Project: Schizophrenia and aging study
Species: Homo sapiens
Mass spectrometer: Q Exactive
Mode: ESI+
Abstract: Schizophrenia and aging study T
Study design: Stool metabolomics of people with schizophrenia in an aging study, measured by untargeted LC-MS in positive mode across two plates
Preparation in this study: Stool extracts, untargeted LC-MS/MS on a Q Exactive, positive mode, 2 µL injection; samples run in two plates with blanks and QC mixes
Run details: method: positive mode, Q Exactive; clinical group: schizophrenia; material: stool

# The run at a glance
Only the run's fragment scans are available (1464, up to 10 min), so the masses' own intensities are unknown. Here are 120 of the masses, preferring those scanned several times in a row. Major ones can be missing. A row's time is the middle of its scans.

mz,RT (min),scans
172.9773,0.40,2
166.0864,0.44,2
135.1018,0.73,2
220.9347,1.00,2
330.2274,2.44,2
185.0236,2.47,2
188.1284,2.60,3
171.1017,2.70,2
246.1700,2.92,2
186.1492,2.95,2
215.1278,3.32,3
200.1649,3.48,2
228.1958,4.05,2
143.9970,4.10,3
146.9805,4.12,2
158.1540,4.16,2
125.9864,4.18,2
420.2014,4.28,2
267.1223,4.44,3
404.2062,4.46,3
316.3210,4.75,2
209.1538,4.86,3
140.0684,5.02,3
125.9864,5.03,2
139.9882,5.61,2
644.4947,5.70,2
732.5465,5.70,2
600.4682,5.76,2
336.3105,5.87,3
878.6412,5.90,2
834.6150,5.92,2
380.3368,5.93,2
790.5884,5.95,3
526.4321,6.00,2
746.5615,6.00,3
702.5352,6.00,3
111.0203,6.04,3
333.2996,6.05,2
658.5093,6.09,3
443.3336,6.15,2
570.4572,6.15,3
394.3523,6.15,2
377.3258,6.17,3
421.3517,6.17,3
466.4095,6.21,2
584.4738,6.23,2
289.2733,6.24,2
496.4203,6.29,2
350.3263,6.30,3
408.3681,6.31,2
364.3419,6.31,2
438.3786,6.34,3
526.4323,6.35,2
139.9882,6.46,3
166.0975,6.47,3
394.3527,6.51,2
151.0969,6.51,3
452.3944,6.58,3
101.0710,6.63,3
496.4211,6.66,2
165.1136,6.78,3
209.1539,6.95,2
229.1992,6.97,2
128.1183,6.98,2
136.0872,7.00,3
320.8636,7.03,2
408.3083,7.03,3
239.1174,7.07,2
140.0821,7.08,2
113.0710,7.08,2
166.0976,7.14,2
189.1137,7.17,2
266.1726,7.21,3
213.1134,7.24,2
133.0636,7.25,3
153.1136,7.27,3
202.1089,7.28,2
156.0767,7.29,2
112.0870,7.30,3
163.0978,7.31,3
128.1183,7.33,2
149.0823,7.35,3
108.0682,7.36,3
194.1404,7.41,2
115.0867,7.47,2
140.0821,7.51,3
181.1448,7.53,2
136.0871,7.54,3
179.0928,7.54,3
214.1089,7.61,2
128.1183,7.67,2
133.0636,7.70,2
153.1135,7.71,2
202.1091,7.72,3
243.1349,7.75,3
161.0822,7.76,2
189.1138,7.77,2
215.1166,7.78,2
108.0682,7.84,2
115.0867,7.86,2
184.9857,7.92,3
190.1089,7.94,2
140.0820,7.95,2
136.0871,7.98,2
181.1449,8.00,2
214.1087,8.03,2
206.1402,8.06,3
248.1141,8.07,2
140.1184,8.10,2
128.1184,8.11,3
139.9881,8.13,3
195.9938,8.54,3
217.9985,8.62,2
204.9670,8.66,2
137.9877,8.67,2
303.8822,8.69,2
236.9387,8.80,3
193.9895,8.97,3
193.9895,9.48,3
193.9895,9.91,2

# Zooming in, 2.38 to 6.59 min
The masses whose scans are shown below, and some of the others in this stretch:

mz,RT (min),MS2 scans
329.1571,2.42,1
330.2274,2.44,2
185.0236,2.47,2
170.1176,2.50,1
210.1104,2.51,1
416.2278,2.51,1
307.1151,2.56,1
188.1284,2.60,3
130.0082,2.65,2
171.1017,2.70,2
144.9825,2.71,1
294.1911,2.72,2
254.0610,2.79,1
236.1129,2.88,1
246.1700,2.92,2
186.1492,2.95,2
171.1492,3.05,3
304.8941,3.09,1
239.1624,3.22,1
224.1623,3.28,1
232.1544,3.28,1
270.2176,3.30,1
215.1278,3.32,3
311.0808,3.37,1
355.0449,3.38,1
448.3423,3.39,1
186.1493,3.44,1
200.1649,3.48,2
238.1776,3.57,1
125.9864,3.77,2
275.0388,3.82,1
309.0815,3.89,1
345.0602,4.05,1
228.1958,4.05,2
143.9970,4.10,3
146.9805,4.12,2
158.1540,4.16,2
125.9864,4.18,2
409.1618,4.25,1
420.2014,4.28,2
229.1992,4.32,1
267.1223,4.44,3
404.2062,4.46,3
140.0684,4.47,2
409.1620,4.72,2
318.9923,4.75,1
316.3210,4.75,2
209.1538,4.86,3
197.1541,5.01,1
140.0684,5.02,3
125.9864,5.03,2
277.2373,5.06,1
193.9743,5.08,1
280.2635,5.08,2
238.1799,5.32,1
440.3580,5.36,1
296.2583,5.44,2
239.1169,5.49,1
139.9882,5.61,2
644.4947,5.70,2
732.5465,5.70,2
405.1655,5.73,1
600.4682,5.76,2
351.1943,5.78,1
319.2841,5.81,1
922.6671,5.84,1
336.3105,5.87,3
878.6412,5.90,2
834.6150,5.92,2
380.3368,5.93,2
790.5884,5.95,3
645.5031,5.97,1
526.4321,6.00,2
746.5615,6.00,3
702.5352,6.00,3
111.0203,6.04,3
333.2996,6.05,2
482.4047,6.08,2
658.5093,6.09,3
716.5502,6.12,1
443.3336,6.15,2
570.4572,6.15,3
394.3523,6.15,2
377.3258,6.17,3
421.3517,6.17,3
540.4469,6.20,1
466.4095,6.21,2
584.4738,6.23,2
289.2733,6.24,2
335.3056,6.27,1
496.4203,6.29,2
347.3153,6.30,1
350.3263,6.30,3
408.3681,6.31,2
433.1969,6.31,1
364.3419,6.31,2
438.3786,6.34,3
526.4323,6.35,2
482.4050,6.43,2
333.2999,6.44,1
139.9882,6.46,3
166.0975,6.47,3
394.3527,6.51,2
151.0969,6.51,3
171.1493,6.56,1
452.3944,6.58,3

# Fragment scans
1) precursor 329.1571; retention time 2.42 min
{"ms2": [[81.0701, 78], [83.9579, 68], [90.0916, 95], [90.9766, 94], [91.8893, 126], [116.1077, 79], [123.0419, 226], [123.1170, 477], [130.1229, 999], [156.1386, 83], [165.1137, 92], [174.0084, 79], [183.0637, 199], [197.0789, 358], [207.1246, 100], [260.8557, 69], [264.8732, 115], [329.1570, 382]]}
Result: Ion formula probably C14H26NaO7+. Another ion of the same compound would help confirm this.
Annotated peaks:
- m/z 81.0701 C6H9+
- m/z 123.0419 C5H8NaO2+
- m/z 123.1170 C9H15+
- m/z 183.0637 C7H12NaO4+
- m/z 197.0789 C8H14NaO4+
- m/z 329.1570 precursor

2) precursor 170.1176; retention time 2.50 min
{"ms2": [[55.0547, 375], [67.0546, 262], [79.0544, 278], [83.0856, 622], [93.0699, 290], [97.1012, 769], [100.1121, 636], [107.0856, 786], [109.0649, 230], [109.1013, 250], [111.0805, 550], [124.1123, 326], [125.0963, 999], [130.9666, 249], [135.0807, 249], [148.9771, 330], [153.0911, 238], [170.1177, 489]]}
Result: Composition C9H16NO2+; not identified further.
Annotated peaks:
- m/z 55.0547 C4H7+
- m/z 67.0546 C5H7+
- m/z 79.0544 C6H7+ (C3H9NO2 lost)
- m/z 83.0856 C6H11+ (C3H5NO2 lost)
- m/z 93.0699 C7H9+ (C2H7NO2 lost)
- m/z 97.1012 C7H13+ (C2H3NO2 lost)
- m/z 100.1121 C6H14N+ (C3H2O2 lost)
- m/z 107.0856 C8H11+ (CH5NO2 lost)
- m/z 109.0649 C7H9O+ (C2H7NO lost)
- m/z 109.1013 C8H13+ (CH3NO2 lost)
- m/z 111.0805 C7H11O+ (C2H5NO lost)
- m/z 124.1123 C8H14N+ (CH2O2 lost)
- m/z 125.0963 C8H13O+ (CH3NO lost)
- m/z 135.0807 C9H11O+ (H2O + NH3 lost)
- m/z 153.0911 C9H13O2+ (NH3 lost)
- m/z 170.1177 precursor

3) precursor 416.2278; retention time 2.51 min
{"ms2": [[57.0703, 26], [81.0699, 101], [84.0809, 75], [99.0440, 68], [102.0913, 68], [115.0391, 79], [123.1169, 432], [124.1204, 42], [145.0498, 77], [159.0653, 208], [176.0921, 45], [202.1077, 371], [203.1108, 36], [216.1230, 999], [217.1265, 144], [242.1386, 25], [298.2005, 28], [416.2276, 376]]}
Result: Ion C20H34NO8+, likely [M+H]+ of C20H33NO8; structure open.
Annotated peaks:
- m/z 81.0699 C6H9+
- m/z 84.0809 C5H10N+
- m/z 99.0440 C5H7O2+
- m/z 102.0913 C5H12NO+
- m/z 115.0391 C5H7O3+
- m/z 123.1169 C9H15+
- m/z 145.0498 C6H9O4+
- m/z 159.0653 C7H11O4+
- m/z 176.0921 C7H14NO4+
- m/z 202.1077 C9H16NO4+
- m/z 216.1230 C10H18NO4+
- m/z 416.2276 precursor
Candidates for C20H33NO8 [M+H]+, with the chance of each:
- COC(=O)CCC(=O)OCCN1C(C)(C)CC(OC(=O)CCC(=O)O)CC1(C)C (in silico), p=0.17
- not listed, p=0.83

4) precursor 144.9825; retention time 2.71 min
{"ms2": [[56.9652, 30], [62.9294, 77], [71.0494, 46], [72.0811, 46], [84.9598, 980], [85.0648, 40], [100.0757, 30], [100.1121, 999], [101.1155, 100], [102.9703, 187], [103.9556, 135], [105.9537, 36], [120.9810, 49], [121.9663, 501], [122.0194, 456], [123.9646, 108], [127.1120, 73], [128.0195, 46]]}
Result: Reads as inorganic or metal-containing ion.

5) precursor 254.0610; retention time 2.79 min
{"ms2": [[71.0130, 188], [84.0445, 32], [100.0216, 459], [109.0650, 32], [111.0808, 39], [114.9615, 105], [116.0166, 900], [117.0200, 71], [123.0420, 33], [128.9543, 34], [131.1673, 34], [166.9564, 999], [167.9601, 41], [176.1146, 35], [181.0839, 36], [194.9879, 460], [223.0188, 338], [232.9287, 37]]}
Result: Precursor loses CH5N to 223.0188, C3H9N to 194.9879. Fragments with one fitting formula: 71.0130 C3H3O2+. Formula candidates: C8H17NO4PS+ 0.15.

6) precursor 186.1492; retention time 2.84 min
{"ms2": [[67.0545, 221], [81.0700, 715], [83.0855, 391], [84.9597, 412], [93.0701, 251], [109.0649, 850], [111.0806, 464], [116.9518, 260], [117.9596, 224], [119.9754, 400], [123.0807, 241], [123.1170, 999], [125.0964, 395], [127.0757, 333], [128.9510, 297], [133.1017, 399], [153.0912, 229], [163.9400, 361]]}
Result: Ion C10H20NO2+, likely [M+NH4]+ of C10H16O2; structure open.
Annotated peaks:
- m/z 67.0545 C5H7+
- m/z 81.0700 C6H9+
- m/z 83.0855 C6H11+
- m/z 93.0701 C7H9+
- m/z 109.0649 C7H9O+
- m/z 111.0806 C7H11O+ (C3H9NO lost)
- m/z 123.0807 C8H11O+
- m/z 123.1170 C9H15+ (CH5NO2 lost)
- m/z 125.0964 C8H13O+ (C2H7NO lost)
- m/z 127.0757 C7H11O2+ (C3H9N lost)
- m/z 133.1017 C10H13+ (2 H2O + NH3 lost)

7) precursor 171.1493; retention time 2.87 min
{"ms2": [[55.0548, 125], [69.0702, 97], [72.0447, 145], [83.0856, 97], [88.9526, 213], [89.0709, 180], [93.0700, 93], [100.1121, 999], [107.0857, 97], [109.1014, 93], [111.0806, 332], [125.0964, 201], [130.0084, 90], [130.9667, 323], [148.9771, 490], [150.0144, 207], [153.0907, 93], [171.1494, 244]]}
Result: Ion C9H19N2O+, likely [M+H]+ of C9H18N2O; structure open.
Annotated peaks:
- m/z 55.0548 C4H7+
- m/z 69.0702 C5H9+
- m/z 72.0447 C3H6NO+ (C6H13N lost)
- m/z 83.0856 C6H11+ (C3H8N2O lost)
- m/z 89.0709 C3H9N2O+ (C6H10 lost)
- m/z 93.0700 C7H9+
- m/z 100.1121 C6H14N+ (C3H5NO lost)
- m/z 107.0857 C8H11+
- m/z 109.1014 C8H13+ (CH6N2O lost)
- m/z 111.0806 C7H11O+ (C2H8N2 lost)
- m/z 125.0964 C8H13O+ (CH6N2 lost)
- m/z 171.1494 precursor

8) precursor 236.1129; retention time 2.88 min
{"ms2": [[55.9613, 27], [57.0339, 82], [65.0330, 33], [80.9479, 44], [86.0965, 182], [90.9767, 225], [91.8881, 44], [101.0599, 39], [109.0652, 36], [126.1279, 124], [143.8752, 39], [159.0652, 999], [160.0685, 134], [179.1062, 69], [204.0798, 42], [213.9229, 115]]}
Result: [M+NH4]+ of C9H14O6, probably triacetin, CC(=O)OCC(COC(C)=O)OC(C)=O. This scan alone may not settle the call.
Annotated peaks:
- m/z 57.0339 C3H5O+
- m/z 159.0652 C7H11O4+ (C2H7NO2 lost)
Candidates for C9H14O6 [M+NH4]+, with the chance of each:
- triacetin, CC(=O)OCC(COC(C)=O)OC(C)=O, p=0.84
- not listed, p=0.16

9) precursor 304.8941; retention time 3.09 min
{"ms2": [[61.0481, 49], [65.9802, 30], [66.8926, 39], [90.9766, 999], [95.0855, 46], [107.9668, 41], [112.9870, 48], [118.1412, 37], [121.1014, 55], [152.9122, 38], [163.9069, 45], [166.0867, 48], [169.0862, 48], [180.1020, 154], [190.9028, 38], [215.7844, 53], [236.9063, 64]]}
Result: Reads as inorganic or metal-containing ion. This scan alone may not settle the call.

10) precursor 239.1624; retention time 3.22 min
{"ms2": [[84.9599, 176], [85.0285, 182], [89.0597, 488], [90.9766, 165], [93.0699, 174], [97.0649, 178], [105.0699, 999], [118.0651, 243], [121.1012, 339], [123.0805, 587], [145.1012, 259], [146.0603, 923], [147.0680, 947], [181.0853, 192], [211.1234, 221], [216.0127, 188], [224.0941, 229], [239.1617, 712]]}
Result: Fragments with one fitting formula: 123.0805 C8H11O+, 121.1012 C9H13+, 105.0699 C8H9+, 97.0649 C6H9O+, 93.0699 C7H9+, 89.0597 C4H9O2+, 85.0285 C4H5O2+. Commonly read as 89.0597 (polyethylene glycol unit), though other structures fit.

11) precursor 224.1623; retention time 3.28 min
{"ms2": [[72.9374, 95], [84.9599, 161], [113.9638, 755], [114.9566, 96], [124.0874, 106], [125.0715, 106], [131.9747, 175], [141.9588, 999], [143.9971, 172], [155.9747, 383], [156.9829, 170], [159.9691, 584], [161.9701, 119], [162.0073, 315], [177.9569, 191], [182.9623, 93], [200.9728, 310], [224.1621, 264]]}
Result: Reads as inorganic or metal-containing ion. This scan alone may not settle the call.

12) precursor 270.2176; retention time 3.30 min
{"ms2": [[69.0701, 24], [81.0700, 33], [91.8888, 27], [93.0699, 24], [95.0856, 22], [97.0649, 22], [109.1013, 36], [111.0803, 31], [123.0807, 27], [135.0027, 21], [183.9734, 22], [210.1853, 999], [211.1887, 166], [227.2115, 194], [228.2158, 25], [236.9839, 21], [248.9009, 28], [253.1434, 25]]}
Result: Ion C14H28N3O2+, likely [M+H]+ of C14H27N3O2; structure open.
Annotated peaks:
- m/z 210.1853 C13H24NO+ (CH4N2O lost)
- m/z 227.2115 C13H27N2O+ (HNCO lost)

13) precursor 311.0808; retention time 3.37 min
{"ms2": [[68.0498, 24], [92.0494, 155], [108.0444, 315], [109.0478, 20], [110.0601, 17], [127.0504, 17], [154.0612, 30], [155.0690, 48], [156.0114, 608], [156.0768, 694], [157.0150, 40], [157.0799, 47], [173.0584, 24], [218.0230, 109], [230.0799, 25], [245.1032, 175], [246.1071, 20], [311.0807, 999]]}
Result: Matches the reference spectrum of Sulfadimethoxine. Formula C12H14N4O4S, ion [M+H]+, structure COc1cc(NS(=O)(=O)c2ccc(N)cc2)nc(OC)n1. The isomer Sulfadoxine (COc1ncnc(NS(=O)(=O)c2ccc(N)cc2)c1OC) fits about as well. (Benzenoids > Benzene and substituted derivatives).
Annotated peaks:
- m/z 92.0494 C6H6N+
- m/z 108.0444 C6H6NO+
- m/z 110.0601 C6H8NO+
- m/z 127.0504 C5H7N2O2+
- m/z 154.0612 C6H8N3O2+
- m/z 156.0114 C6H6NO2S+
- m/z 156.0768 C6H10N3O2+
- m/z 218.0230 C6H8N3O4S+ (C6H7N lost)
- m/z 245.1032 C12H13N4O2+ (H2O2S lost)
- m/z 311.0807 precursor

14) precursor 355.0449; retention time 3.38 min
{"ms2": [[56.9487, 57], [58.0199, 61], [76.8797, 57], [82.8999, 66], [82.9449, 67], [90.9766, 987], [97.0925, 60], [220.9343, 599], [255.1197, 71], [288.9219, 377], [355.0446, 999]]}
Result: Comes out with scan 13, and together they fit one molecule, C12H14N4O4S, as [M+H]+ there and [M+2Na-H]+ here. Going by this scan only: Reads as inorganic or metal-containing ion.

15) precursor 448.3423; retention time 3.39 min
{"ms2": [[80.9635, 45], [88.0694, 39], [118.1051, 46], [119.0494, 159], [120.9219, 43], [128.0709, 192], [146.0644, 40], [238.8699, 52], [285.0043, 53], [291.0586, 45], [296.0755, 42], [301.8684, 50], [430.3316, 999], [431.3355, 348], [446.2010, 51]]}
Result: Composition C27H46NO4+; not identified further. Class: Steroids and steroid derivatives. This scan alone may not settle the call.
Annotated peaks:
- m/z 119.0494 C8H7O+
- m/z 128.0709 C6H10NO2+
- m/z 430.3316 C27H44NO3+ (H2O lost)

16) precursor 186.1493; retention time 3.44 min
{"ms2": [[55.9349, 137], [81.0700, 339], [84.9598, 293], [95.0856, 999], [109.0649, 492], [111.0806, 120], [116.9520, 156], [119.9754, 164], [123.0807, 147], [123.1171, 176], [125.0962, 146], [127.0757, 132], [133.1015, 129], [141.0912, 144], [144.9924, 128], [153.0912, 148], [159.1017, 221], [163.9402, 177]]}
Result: Ion C10H20NO2+, likely [M+NH4]+ of C10H16O2; structure open.
Annotated peaks:
- m/z 81.0700 C6H9+
- m/z 95.0856 C7H11+ (C3H9NO2 lost)
- m/z 109.0649 C7H9O+
- m/z 111.0806 C7H11O+ (C3H9NO lost)
- m/z 123.0807 C8H11O+
- m/z 123.1171 C9H15+ (CH5NO2 lost)
- m/z 125.0962 C8H13O+ (C2H7NO lost)
- m/z 127.0757 C7H11O2+ (C3H9N lost)
- m/z 133.1015 C10H13+ (2 H2O + NH3 lost)
- m/z 141.0912 C8H13O2+ (C2H7N lost)
Candidates, with the chance of each:
- Atagabalin, CC1CC(CN)(CC(=O)O)CC1C as [M+H]+, p=0.08
- 3,6-dimethyl-octahydro-1-benzofuran-2-one, CC1CCC2C(C1)OC(=O)C2C as [M+NH4]+, p=0.04
- not listed, p=0.88

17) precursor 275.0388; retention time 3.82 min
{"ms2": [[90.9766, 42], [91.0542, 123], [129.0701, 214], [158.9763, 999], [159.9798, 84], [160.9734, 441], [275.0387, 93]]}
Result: Ion formula probably C16H13Cl2+.
Annotated peaks:
- m/z 91.0542 C7H7+
- m/z 129.0701 C10H9+
- m/z 158.9763 C7H5Cl2+
- m/z 275.0387 precursor

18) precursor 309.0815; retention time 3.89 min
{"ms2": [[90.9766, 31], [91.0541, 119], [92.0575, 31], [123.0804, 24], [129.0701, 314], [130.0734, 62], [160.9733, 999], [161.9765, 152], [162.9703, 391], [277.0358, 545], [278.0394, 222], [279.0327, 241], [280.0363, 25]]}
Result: Fragments with one fitting formula: 91.0541 C7H7+.

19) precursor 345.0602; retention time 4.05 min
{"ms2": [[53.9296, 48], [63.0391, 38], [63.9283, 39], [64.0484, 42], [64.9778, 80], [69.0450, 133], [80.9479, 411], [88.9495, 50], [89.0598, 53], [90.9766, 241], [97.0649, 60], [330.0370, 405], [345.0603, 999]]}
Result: Composition C17H13O8+; not identified further. This scan alone may not settle the call.

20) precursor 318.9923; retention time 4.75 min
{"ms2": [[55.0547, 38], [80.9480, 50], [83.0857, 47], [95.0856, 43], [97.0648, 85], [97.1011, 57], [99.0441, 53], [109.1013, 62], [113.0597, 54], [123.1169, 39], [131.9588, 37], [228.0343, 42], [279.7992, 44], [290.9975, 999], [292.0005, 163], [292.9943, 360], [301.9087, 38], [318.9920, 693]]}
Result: Precursor loses CO to 290.9975. Fragments with one fitting formula: 113.0597 C6H9O2+, 109.1013 C8H13+, 99.0441 C5H7O2+, 97.1011 C7H13+, 97.0648 C6H9O+.

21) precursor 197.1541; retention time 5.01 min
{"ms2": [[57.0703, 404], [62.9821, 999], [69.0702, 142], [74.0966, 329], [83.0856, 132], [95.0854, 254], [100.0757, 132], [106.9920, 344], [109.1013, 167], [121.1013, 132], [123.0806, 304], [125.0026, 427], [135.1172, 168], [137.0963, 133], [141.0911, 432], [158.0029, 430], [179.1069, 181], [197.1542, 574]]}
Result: Ion C12H21O2+, likely [M+H]+ of C12H20O2; structure open.

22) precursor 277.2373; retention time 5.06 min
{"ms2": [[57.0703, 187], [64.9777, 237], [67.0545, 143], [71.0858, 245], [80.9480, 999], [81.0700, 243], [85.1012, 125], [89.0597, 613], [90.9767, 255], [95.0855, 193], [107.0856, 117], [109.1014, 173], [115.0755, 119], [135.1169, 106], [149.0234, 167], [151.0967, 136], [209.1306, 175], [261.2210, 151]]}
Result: Composition C15H33O4+; not identified further. Class: Organooxygen compounds. This scan alone may not settle the call.
Annotated peaks:
- m/z 57.0703 C4H9+
- m/z 67.0545 C5H7+
- m/z 71.0858 C5H11+
- m/z 81.0700 C6H9+
- m/z 85.1012 C6H13+
- m/z 95.0855 C7H11+
- m/z 107.0856 C8H11+
- m/z 109.1014 C8H13+
- m/z 115.0755 C6H11O2+
- m/z 135.1169 C10H15+
- m/z 151.0967 C6H15O4+

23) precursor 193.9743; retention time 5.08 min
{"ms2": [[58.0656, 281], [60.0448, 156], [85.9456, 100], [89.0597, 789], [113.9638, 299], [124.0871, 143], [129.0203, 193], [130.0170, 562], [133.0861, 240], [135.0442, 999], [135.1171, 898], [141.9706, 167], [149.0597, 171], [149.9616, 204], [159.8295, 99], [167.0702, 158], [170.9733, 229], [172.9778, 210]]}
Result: Not annotated.

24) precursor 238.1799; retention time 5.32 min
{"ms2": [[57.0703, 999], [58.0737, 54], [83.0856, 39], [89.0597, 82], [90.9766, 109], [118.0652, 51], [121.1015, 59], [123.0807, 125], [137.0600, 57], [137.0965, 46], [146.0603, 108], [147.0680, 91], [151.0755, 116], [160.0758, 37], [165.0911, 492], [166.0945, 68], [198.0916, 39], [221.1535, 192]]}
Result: [M+NH4]+ of C14H20O2; best candidate, uncertain: 2,6-Di-tert-butyl-1,4-benzoquinone, CC(C)(C)C1=CC(=O)C=C(C(C)(C)C)C1=O.
Annotated peaks:
- m/z 57.0703 C4H9+
- m/z 121.1015 C9H13+
- m/z 123.0807 C8H11O+
- m/z 137.0600 C8H9O2+
- m/z 137.0965 C9H13O+
- m/z 151.0755 C9H11O2+ (C5H13N lost)
- m/z 165.0911 C10H13O2+ (C4H11N lost)
- m/z 221.1535 C14H21O2+ (NH3 lost)
Candidates for C14H20O2 [M+NH4]+, with the chance of each:
- 2,6-Di-tert-butyl-1,4-benzoquinone, CC(C)(C)C1=CC(=O)C=C(C(C)(C)C)C1=O, p=0.61
- CC(C)(C)C1=CC(=O)C(C(C)(C)C)=CC1=O, p=0.12
- not listed, p=0.27

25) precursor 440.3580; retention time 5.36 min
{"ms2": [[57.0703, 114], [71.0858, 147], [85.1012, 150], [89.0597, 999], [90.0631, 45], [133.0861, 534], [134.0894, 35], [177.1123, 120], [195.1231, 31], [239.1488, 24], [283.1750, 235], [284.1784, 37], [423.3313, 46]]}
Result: [M+NH4]+ of C22H46O7; a weak lead is CCCCCCCCCCOCCOCCOCCOCCOCCOCCO or something close to it. Class: Organooxygen compounds.
Annotated peaks:
- m/z 57.0703 C4H9+
- m/z 71.0858 C5H11+
- m/z 85.1012 C6H13+
- m/z 89.0597 C4H9O2+
- m/z 133.0861 C6H13O3+
- m/z 177.1123 C8H17O4+
- m/z 283.1750 C12H27O7+
- m/z 423.3313 C22H47O7+ (NH3 lost)

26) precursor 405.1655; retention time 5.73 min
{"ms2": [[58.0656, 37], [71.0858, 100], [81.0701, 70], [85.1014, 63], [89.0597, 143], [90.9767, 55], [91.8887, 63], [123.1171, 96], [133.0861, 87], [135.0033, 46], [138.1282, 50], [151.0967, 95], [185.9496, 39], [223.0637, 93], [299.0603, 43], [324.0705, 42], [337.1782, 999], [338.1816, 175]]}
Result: Fragments with one fitting formula: 151.0967 C6H15O4+, 138.1282 C9H16N+, 133.0861 C6H13O3+, 123.1171 C9H15+, 89.0597 C4H9O2+, 85.1014 C6H13+, 81.0701 C6H9+, 71.0858 C5H11+.

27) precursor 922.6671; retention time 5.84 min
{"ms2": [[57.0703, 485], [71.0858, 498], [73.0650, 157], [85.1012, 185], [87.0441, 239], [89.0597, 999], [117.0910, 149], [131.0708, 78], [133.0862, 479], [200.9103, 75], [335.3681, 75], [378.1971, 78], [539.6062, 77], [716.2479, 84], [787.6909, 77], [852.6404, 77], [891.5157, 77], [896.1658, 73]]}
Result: [M+NH4]+ of C45H92O17; a weak lead is CCCCCCCCCCCCCOCCOCCOCCOCCOCCOCCOCCOCCOCCOCCOCCOCCOCCOCCOCCOCCO or something close to it.
Annotated peaks:
- m/z 57.0703 C4H9+
- m/z 71.0858 C5H11+
- m/z 73.0650 C4H9O+
- m/z 85.1012 C6H13+
- m/z 87.0441 C4H7O2+
- m/z 89.0597 C4H9O2+
- m/z 117.0910 C6H13O2+
- m/z 131.0708 C6H11O3+
- m/z 133.0862 C6H13O3+
- m/z 335.3681 C24H47+
Candidates for C45H92O17 [M+NH4]+, with the chance of each:
- CCCCCCCCCCCCCOCCOCCOCCOCCOCCOCCOCCOCCOCCOCCOCCOCCOCCOCCOCCOCCO, p=0.33
- CC(C)CCCCCCCCCCOCCOCCOCCOCCOCCOCCOCCOCCOCCOCCOCCOCCOCCOCCOCCOCCO, p=0.09
- not listed, p=0.58

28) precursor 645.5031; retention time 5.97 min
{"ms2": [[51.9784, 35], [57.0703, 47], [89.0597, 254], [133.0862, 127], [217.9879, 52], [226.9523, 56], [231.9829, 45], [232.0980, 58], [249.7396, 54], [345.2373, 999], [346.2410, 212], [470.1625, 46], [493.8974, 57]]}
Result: Fragments with one fitting formula: 133.0862 C6H13O3+, 89.0597 C4H9O2+. Commonly read as 89.0597 (polyethylene glycol unit), though other structures fit.

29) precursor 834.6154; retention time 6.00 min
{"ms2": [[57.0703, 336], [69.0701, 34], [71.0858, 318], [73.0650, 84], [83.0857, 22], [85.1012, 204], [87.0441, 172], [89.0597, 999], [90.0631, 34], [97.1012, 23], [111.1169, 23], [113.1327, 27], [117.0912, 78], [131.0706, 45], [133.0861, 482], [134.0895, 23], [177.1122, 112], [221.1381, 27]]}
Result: Ion C41H88NO15+, likely [M+NH4]+ of C41H84O15; structure open. Class: Organooxygen compounds.
Annotated peaks:
- m/z 57.0703 C4H9+
- m/z 71.0858 C5H11+
- m/z 73.0650 C4H9O+
- m/z 85.1012 C6H13+
- m/z 87.0441 C4H7O2+
- m/z 89.0597 C4H9O2+
- m/z 117.0912 C6H13O2+
- m/z 131.0706 C6H11O3+
- m/z 133.0861 C6H13O3+
- m/z 177.1122 C8H17O4+
Candidates for C41H84O15 [M+NH4]+, with the chance of each:
- CCCCCCCCCCCCCOCCOCCOCCOCCOCCOCCOCCOCCOCCOCCOCCOCCOCCOCCO, p=0.28
- CC(C)CCCCCCCCCCOCCOCCOCCOCCOCCOCCOCCOCCOCCOCCOCCOCCOCCOCCO, p=0.06
- not listed, p=0.66

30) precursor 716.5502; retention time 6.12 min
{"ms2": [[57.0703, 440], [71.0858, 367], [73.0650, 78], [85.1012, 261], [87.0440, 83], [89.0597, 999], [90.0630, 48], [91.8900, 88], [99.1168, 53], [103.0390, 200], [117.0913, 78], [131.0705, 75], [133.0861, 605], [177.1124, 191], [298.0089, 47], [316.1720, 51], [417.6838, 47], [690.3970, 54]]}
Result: [M+NH4]+ of C36H74O12; a weak lead is CCCCCCCCCCCCCCOCCOCCOCCOCCOCCOCCOCCOCCOCCOCCOCCO or something close to it. Class: Organooxygen compounds.
Annotated peaks:
- m/z 57.0703 C4H9+
- m/z 71.0858 C5H11+
- m/z 73.0650 C4H9O+
- m/z 85.1012 C6H13+
- m/z 87.0440 C4H7O2+
- m/z 89.0597 C4H9O2+
- m/z 99.1168 C7H15+
- m/z 103.0390 C4H7O3+
- m/z 117.0913 C6H13O2+
- m/z 131.0705 C6H11O3+
- m/z 133.0861 C6H13O3+
- m/z 177.1124 C8H17O4+

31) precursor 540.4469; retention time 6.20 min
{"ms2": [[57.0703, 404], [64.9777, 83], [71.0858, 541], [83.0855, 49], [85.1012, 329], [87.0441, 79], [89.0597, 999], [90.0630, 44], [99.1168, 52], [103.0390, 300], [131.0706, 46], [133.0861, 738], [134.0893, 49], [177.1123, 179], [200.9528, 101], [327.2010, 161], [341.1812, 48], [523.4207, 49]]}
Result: Ion C28H62NO8+, likely [M+NH4]+ of C28H58O8; structure open. Class: Organooxygen compounds.
Annotated peaks:
- m/z 57.0703 C4H9+
- m/z 71.0858 C5H11+
- m/z 83.0855 C6H11+
- m/z 85.1012 C6H13+
- m/z 87.0441 C4H7O2+
- m/z 99.1168 C7H15+
- m/z 103.0390 C4H7O3+
- m/z 131.0706 C6H11O3+
- m/z 327.2010 C14H31O8+
- m/z 523.4207 C28H59O8+ (NH3 lost)
Candidates for C28H58O8 [M+NH4]+, with the chance of each:
- CCCCCCCCCCCCCCOCCOCCOCCOCCOCCOCCOCCO, p=0.48
- not listed, p=0.52

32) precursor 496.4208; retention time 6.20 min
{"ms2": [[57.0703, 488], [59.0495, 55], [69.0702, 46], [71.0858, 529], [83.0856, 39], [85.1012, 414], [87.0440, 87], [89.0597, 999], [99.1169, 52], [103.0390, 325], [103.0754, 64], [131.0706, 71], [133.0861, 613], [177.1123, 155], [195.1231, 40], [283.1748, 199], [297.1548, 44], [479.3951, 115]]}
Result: Ion C26H58NO7+, likely [M+NH4]+ of C26H54O7; structure open. Class: Organooxygen compounds.
Annotated peaks:
- m/z 57.0703 C4H9+
- m/z 59.0495 C3H7O+
- m/z 69.0702 C5H9+
- m/z 71.0858 C5H11+
- m/z 85.1012 C6H13+
- m/z 87.0440 C4H7O2+
- m/z 99.1169 C7H15+
- m/z 103.0390 C4H7O3+
- m/z 103.0754 C5H11O2+
- m/z 131.0706 C6H11O3+
- m/z 195.1231 C8H19O5+
- m/z 283.1748 C12H27O7+
- m/z 479.3951 C26H55O7+ (NH3 lost)
Candidates for C26H54O7 [M+NH4]+, with the chance of each:
- 3,6,9,12,15,18-Hexaoxadotriacontan-1-ol, CCCCCCCCCCCCCCOCCOCCOCCOCCOCCOCCO, p=0.48
- not listed, p=0.52

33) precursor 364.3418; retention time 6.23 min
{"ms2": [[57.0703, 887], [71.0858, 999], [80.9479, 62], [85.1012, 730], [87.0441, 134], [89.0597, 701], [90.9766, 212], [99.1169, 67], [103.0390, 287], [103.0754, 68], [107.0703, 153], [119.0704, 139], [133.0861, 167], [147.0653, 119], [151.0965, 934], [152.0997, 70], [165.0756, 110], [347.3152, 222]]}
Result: Ion C20H46NO4+, likely [M+NH4]+ of C20H42O4; structure open. Class: Organooxygen compounds.
Annotated peaks:
- m/z 57.0703 C4H9+
- m/z 71.0858 C5H11+
- m/z 85.1012 C6H13+
- m/z 87.0441 C4H7O2+
- m/z 99.1169 C7H15+
- m/z 103.0390 C4H7O3+
- m/z 103.0754 C5H11O2+
- m/z 107.0703 C4H11O3+
- m/z 119.0704 C5H11O3+
- m/z 151.0965 C6H15O4+
- m/z 347.3152 C20H43O4+ (NH3 lost)
Candidates for C20H42O4 [M+NH4]+, with the chance of each:
- 2-[2-(2-tetradecoxyethoxy)ethoxy]ethanol, CCCCCCCCCCCCCCOCCOCCOCCO, p=0.44
- not listed, p=0.56

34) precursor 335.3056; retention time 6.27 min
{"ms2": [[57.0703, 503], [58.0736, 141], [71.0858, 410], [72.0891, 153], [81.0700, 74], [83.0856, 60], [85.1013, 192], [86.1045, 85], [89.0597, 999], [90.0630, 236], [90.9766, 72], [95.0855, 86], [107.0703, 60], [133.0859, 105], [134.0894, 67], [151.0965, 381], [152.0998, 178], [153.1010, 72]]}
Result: Fragments with one fitting formula: 133.0859 C6H13O3+, 107.0703 C4H11O3+, 95.0855 C7H11+, 89.0597 C4H9O2+, 85.1013 C6H13+, 83.0856 C6H11+, 81.0700 C6H9+, 71.0858 C5H11+, 57.0703 C4H9+. Commonly read as 89.0597 (polyethylene glycol unit), though other structures fit.

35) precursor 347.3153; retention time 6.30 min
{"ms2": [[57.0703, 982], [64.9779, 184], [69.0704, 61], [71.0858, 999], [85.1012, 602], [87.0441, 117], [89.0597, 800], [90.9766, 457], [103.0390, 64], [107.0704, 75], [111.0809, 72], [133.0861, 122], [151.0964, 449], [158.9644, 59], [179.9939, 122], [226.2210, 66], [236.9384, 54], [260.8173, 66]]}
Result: Comes out with scan 33, and together they fit one molecule, C20H42O4, as [M+NH4]+ there and [M+H]+ here. [M+H]+ of C20H42O4; a weak lead is 2-[2-(2-tetradecoxyethoxy)ethoxy]ethanol, CCCCCCCCCCCCCCOCCOCCOCCO or something close to it. Class: Organooxygen compounds.
Annotated peaks:
- m/z 57.0703 C4H9+
- m/z 69.0704 C5H9+
- m/z 71.0858 C5H11+
- m/z 85.1012 C6H13+
- m/z 87.0441 C4H7O2+
- m/z 103.0390 C4H7O3+
- m/z 107.0704 C4H11O3+
- m/z 111.0809 C7H11O+
- m/z 151.0964 C6H15O4+

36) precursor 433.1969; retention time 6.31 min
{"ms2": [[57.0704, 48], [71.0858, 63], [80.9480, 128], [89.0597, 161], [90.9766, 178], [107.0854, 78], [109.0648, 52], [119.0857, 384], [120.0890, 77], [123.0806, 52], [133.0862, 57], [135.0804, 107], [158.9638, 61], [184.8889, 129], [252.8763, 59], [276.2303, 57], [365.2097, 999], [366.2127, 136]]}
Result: Fragments with one fitting formula: 135.0804 C9H11O+, 133.0862 C6H13O3+, 123.0806 C8H11O+, 119.0857 C9H11+, 109.0648 C7H9O+, 107.0854 C8H11+, 89.0597 C4H9O2+, 71.0858 C5H11+. Commonly read as 89.0597 (polyethylene glycol unit), though other structures fit.

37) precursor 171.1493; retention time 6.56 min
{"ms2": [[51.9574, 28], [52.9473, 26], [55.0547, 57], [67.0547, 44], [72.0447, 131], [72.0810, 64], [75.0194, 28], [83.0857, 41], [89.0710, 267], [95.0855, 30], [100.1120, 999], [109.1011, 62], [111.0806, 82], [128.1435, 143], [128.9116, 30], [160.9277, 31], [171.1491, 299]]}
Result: Ion C9H19N2O+, likely [M+H]+ of C9H18N2O; structure open.
Annotated peaks:
- m/z 55.0547 C4H7+
- m/z 67.0547 C5H7+
- m/z 72.0447 C3H6NO+ (C6H13N lost)
- m/z 72.0810 C4H10N+ (C5H9NO lost)
- m/z 83.0857 C6H11+ (C3H8N2O lost)
- m/z 89.0710 C3H9N2O+ (C6H10 lost)
- m/z 100.1120 C6H14N+ (C3H5NO lost)
- m/z 109.1011 C8H13+ (CH6N2O lost)
- m/z 111.0806 C7H11O+ (C2H8N2 lost)
- m/z 128.1435 C8H18N+ (HNCO lost)
- m/z 171.1491 precursor
Candidates for C9H18N2O [M+H]+, with the chance of each:
- 3-amino-N-cyclohexylpropanamide, NCCC(=O)NC1CCCCC1, p=0.04
- 1-Cyclohexyl-3-ethylurea, CCNC(=O)NC1CCCCC1, p=0.04
- 2-amino-N-cyclohexylpropanamide, CC(N)C(=O)NC1CCCCC1, p=0.03
- not listed, p=0.89

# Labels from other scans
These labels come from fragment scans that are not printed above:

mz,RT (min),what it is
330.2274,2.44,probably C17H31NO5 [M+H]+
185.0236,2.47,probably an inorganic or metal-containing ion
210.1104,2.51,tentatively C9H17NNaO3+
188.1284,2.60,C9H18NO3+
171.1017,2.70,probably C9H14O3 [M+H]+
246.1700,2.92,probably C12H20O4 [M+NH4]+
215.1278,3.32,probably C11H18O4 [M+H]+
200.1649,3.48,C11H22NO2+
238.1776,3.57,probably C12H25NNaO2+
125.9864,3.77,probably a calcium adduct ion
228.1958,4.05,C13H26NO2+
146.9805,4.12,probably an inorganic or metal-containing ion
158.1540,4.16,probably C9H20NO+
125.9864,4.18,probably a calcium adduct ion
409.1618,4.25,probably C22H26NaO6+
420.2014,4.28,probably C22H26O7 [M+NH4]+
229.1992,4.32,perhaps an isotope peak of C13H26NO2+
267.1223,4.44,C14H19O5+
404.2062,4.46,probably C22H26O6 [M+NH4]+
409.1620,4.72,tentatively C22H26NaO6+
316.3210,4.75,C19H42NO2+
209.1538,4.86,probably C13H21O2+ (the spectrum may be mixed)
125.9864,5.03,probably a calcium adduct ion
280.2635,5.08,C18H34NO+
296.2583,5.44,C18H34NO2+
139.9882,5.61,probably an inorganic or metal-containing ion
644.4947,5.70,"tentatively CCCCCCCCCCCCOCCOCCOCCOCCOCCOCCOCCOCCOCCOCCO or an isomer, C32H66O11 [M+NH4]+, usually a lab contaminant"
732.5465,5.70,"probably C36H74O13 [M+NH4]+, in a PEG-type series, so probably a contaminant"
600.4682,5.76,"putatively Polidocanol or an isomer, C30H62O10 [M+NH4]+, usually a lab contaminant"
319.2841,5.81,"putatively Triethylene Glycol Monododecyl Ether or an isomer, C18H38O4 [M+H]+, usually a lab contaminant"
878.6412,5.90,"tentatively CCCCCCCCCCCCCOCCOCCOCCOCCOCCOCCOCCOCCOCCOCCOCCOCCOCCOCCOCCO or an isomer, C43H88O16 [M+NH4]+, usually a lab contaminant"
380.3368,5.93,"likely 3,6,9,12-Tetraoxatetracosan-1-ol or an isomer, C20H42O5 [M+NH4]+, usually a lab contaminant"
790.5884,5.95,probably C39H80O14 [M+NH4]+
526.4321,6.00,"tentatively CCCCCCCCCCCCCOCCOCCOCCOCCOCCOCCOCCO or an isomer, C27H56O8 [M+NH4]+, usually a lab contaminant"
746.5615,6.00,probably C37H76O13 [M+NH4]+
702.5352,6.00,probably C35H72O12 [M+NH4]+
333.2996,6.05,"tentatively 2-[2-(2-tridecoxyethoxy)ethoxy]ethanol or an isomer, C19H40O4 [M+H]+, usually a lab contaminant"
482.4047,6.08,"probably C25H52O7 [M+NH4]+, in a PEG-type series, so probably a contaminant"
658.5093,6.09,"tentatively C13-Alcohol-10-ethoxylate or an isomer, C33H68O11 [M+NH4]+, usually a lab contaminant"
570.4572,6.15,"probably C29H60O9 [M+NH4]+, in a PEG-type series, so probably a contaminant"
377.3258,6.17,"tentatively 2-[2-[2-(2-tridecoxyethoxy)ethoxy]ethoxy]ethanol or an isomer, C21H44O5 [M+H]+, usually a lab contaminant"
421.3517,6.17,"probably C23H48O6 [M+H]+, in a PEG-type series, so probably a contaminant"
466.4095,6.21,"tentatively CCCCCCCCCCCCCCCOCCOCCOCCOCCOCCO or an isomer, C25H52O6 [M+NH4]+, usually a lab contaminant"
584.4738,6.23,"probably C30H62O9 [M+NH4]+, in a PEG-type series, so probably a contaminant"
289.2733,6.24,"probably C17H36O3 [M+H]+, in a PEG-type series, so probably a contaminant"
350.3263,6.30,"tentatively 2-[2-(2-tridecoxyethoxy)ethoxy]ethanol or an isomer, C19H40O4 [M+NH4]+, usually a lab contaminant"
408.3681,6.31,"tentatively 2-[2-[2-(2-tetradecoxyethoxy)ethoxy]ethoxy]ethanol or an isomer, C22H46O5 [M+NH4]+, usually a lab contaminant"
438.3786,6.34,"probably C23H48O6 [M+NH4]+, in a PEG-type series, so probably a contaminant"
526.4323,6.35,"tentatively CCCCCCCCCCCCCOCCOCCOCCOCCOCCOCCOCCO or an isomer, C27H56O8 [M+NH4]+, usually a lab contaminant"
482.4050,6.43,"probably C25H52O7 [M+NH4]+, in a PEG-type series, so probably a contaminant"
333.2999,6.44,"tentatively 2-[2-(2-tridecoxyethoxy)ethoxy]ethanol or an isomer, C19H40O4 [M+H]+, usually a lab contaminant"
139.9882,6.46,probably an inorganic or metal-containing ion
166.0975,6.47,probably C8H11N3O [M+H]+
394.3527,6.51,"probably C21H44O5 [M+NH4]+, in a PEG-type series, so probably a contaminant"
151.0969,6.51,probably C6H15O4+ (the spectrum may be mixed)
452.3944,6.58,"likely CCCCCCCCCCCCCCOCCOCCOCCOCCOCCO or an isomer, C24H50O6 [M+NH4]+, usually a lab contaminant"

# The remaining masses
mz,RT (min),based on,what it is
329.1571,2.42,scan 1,tentatively C14H26NaO7+
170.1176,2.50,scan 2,C9H16NO2+
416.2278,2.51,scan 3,probably C20H33NO8 [M+H]+
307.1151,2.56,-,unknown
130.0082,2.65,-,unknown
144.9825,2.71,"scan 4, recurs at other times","probably an inorganic or metal-containing ion (perhaps background, or a peak's tail)"
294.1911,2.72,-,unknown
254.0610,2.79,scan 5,unknown
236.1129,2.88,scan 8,"likely triacetin, C9H14O6 [M+NH4]+"
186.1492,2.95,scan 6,probably C10H16O2 [M+NH4]+
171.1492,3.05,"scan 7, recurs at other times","probably C9H18N2O [M+H]+ (perhaps background, or a peak's tail)"
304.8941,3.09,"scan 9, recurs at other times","probably an inorganic or metal-containing ion (perhaps background, or a peak's tail)"
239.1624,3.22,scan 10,unknown
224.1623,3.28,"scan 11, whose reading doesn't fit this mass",unknown
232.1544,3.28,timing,probably [M+NH4]+ of the molecule that gives 215.1278 (C11H18O4)
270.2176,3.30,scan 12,probably C14H27N3O2 [M+H]+
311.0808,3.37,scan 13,"putatively Sulfadimethoxine or an isomer, C12H14N4O4S [M+H]+, often an added standard"
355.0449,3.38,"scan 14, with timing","probably [M+2Na-H]+ of the molecule that gives 311.0808 (putatively Sulfadimethoxine or an isomer), often an added standard"
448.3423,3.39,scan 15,probably C27H46NO4+
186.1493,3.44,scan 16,probably C10H16O2 [M+NH4]+
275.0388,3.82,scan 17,tentatively C16H13Cl2+
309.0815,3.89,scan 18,unknown
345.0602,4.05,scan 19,probably C17H13O8+
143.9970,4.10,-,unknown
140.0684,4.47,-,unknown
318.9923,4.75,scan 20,unknown
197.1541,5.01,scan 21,probably C12H20O2 [M+H]+
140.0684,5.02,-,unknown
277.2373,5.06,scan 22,probably C15H33O4+
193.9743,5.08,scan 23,unknown
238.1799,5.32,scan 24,"tentatively 2,6-Di-tert-butyl-1,4-benzoquinone, C14H20O2 [M+NH4]+, usually a lab contaminant"
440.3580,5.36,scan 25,"tentatively CCCCCCCCCCOCCOCCOCCOCCOCCOCCO or an isomer, C22H46O7 [M+NH4]+, usually a lab contaminant"
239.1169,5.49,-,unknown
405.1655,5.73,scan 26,unknown
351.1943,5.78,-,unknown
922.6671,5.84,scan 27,"tentatively CCCCCCCCCCCCCOCCOCCOCCOCCOCCOCCOCCOCCOCCOCCOCCOCCOCCOCCOCCOCCO or an isomer, C45H92O17 [M+NH4]+, usually a lab contaminant"
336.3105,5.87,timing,"probably [M+NH4]+ of the molecule that gives 319.2841 (putatively Triethylene Glycol Monododecyl Ether or an isomer), usually a lab contaminant"
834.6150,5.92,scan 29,probably C41H84O15 [M+NH4]+
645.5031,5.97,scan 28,unknown
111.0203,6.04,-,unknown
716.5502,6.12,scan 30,"tentatively CCCCCCCCCCCCCCOCCOCCOCCOCCOCCOCCOCCOCCOCCOCCOCCO or an isomer, C36H74O12 [M+NH4]+, usually a lab contaminant"
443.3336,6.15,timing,"probably [M+Na]+ of the molecule that gives 421.3517 (C23H48O6), in a PEG-type series, so probably a contaminant"
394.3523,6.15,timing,"probably [M+NH4]+ of the molecule that gives 377.3258 (C21H44O5), usually a lab contaminant"
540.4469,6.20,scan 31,"probably C28H58O8 [M+NH4]+, in a PEG-type series, so probably a contaminant"
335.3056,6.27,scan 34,unknown
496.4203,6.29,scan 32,"probably C26H54O7 [M+NH4]+, in a PEG-type series, so probably a contaminant"
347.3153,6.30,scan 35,"tentatively 2-[2-(2-tetradecoxyethoxy)ethoxy]ethanol or an isomer, C20H42O4 [M+H]+, usually a lab contaminant"
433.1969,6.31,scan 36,unknown
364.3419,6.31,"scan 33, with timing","probably [M+NH4]+ of the molecule that gives 347.3153 (tentatively 2-[2-(2-tetradecoxyethoxy)ethoxy]ethanol or an isomer), usually a lab contaminant"
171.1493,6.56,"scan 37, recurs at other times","probably C9H18N2O [M+H]+ (perhaps background, or a peak's tail)"

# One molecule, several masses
- At 3.32 min, 2 masses probably come from one molecule, C11H18O4: 215.1278 [M+H]+ and 232.1544 [M+NH4]+.
- At 3.37 min, 2 masses probably come from one molecule, putatively Sulfadimethoxine or an isomer (C12H14N4O4S), often an added standard: 311.0808 [M+H]+ and 355.0449 [M+2Na-H]+.
- At 5.81 min, 2 masses probably come from one molecule, putatively Triethylene Glycol Monododecyl Ether or an isomer (C18H38O4), usually a lab contaminant: 319.2841 [M+H]+ and 336.3105 [M+NH4]+.
- At 6.17 min, 2 masses probably come from one molecule, tentatively 2-[2-[2-(2-tridecoxyethoxy)ethoxy]ethoxy]ethanol or an isomer (C21H44O5), usually a lab contaminant: 377.3258 [M+H]+ and 394.3523 [M+NH4]+.
- At 6.17 min, 2 masses probably come from one molecule, C23H48O6, in a PEG-type series, so probably a contaminant: 421.3517 [M+H]+ and 443.3336 [M+Na]+.
- At 6.30 min, 2 masses probably come from one molecule, tentatively 2-[2-(2-tetradecoxyethoxy)ethoxy]ethanol or an isomer (C20H42O4), usually a lab contaminant: 347.3153 [M+H]+ and 364.3419 [M+NH4]+.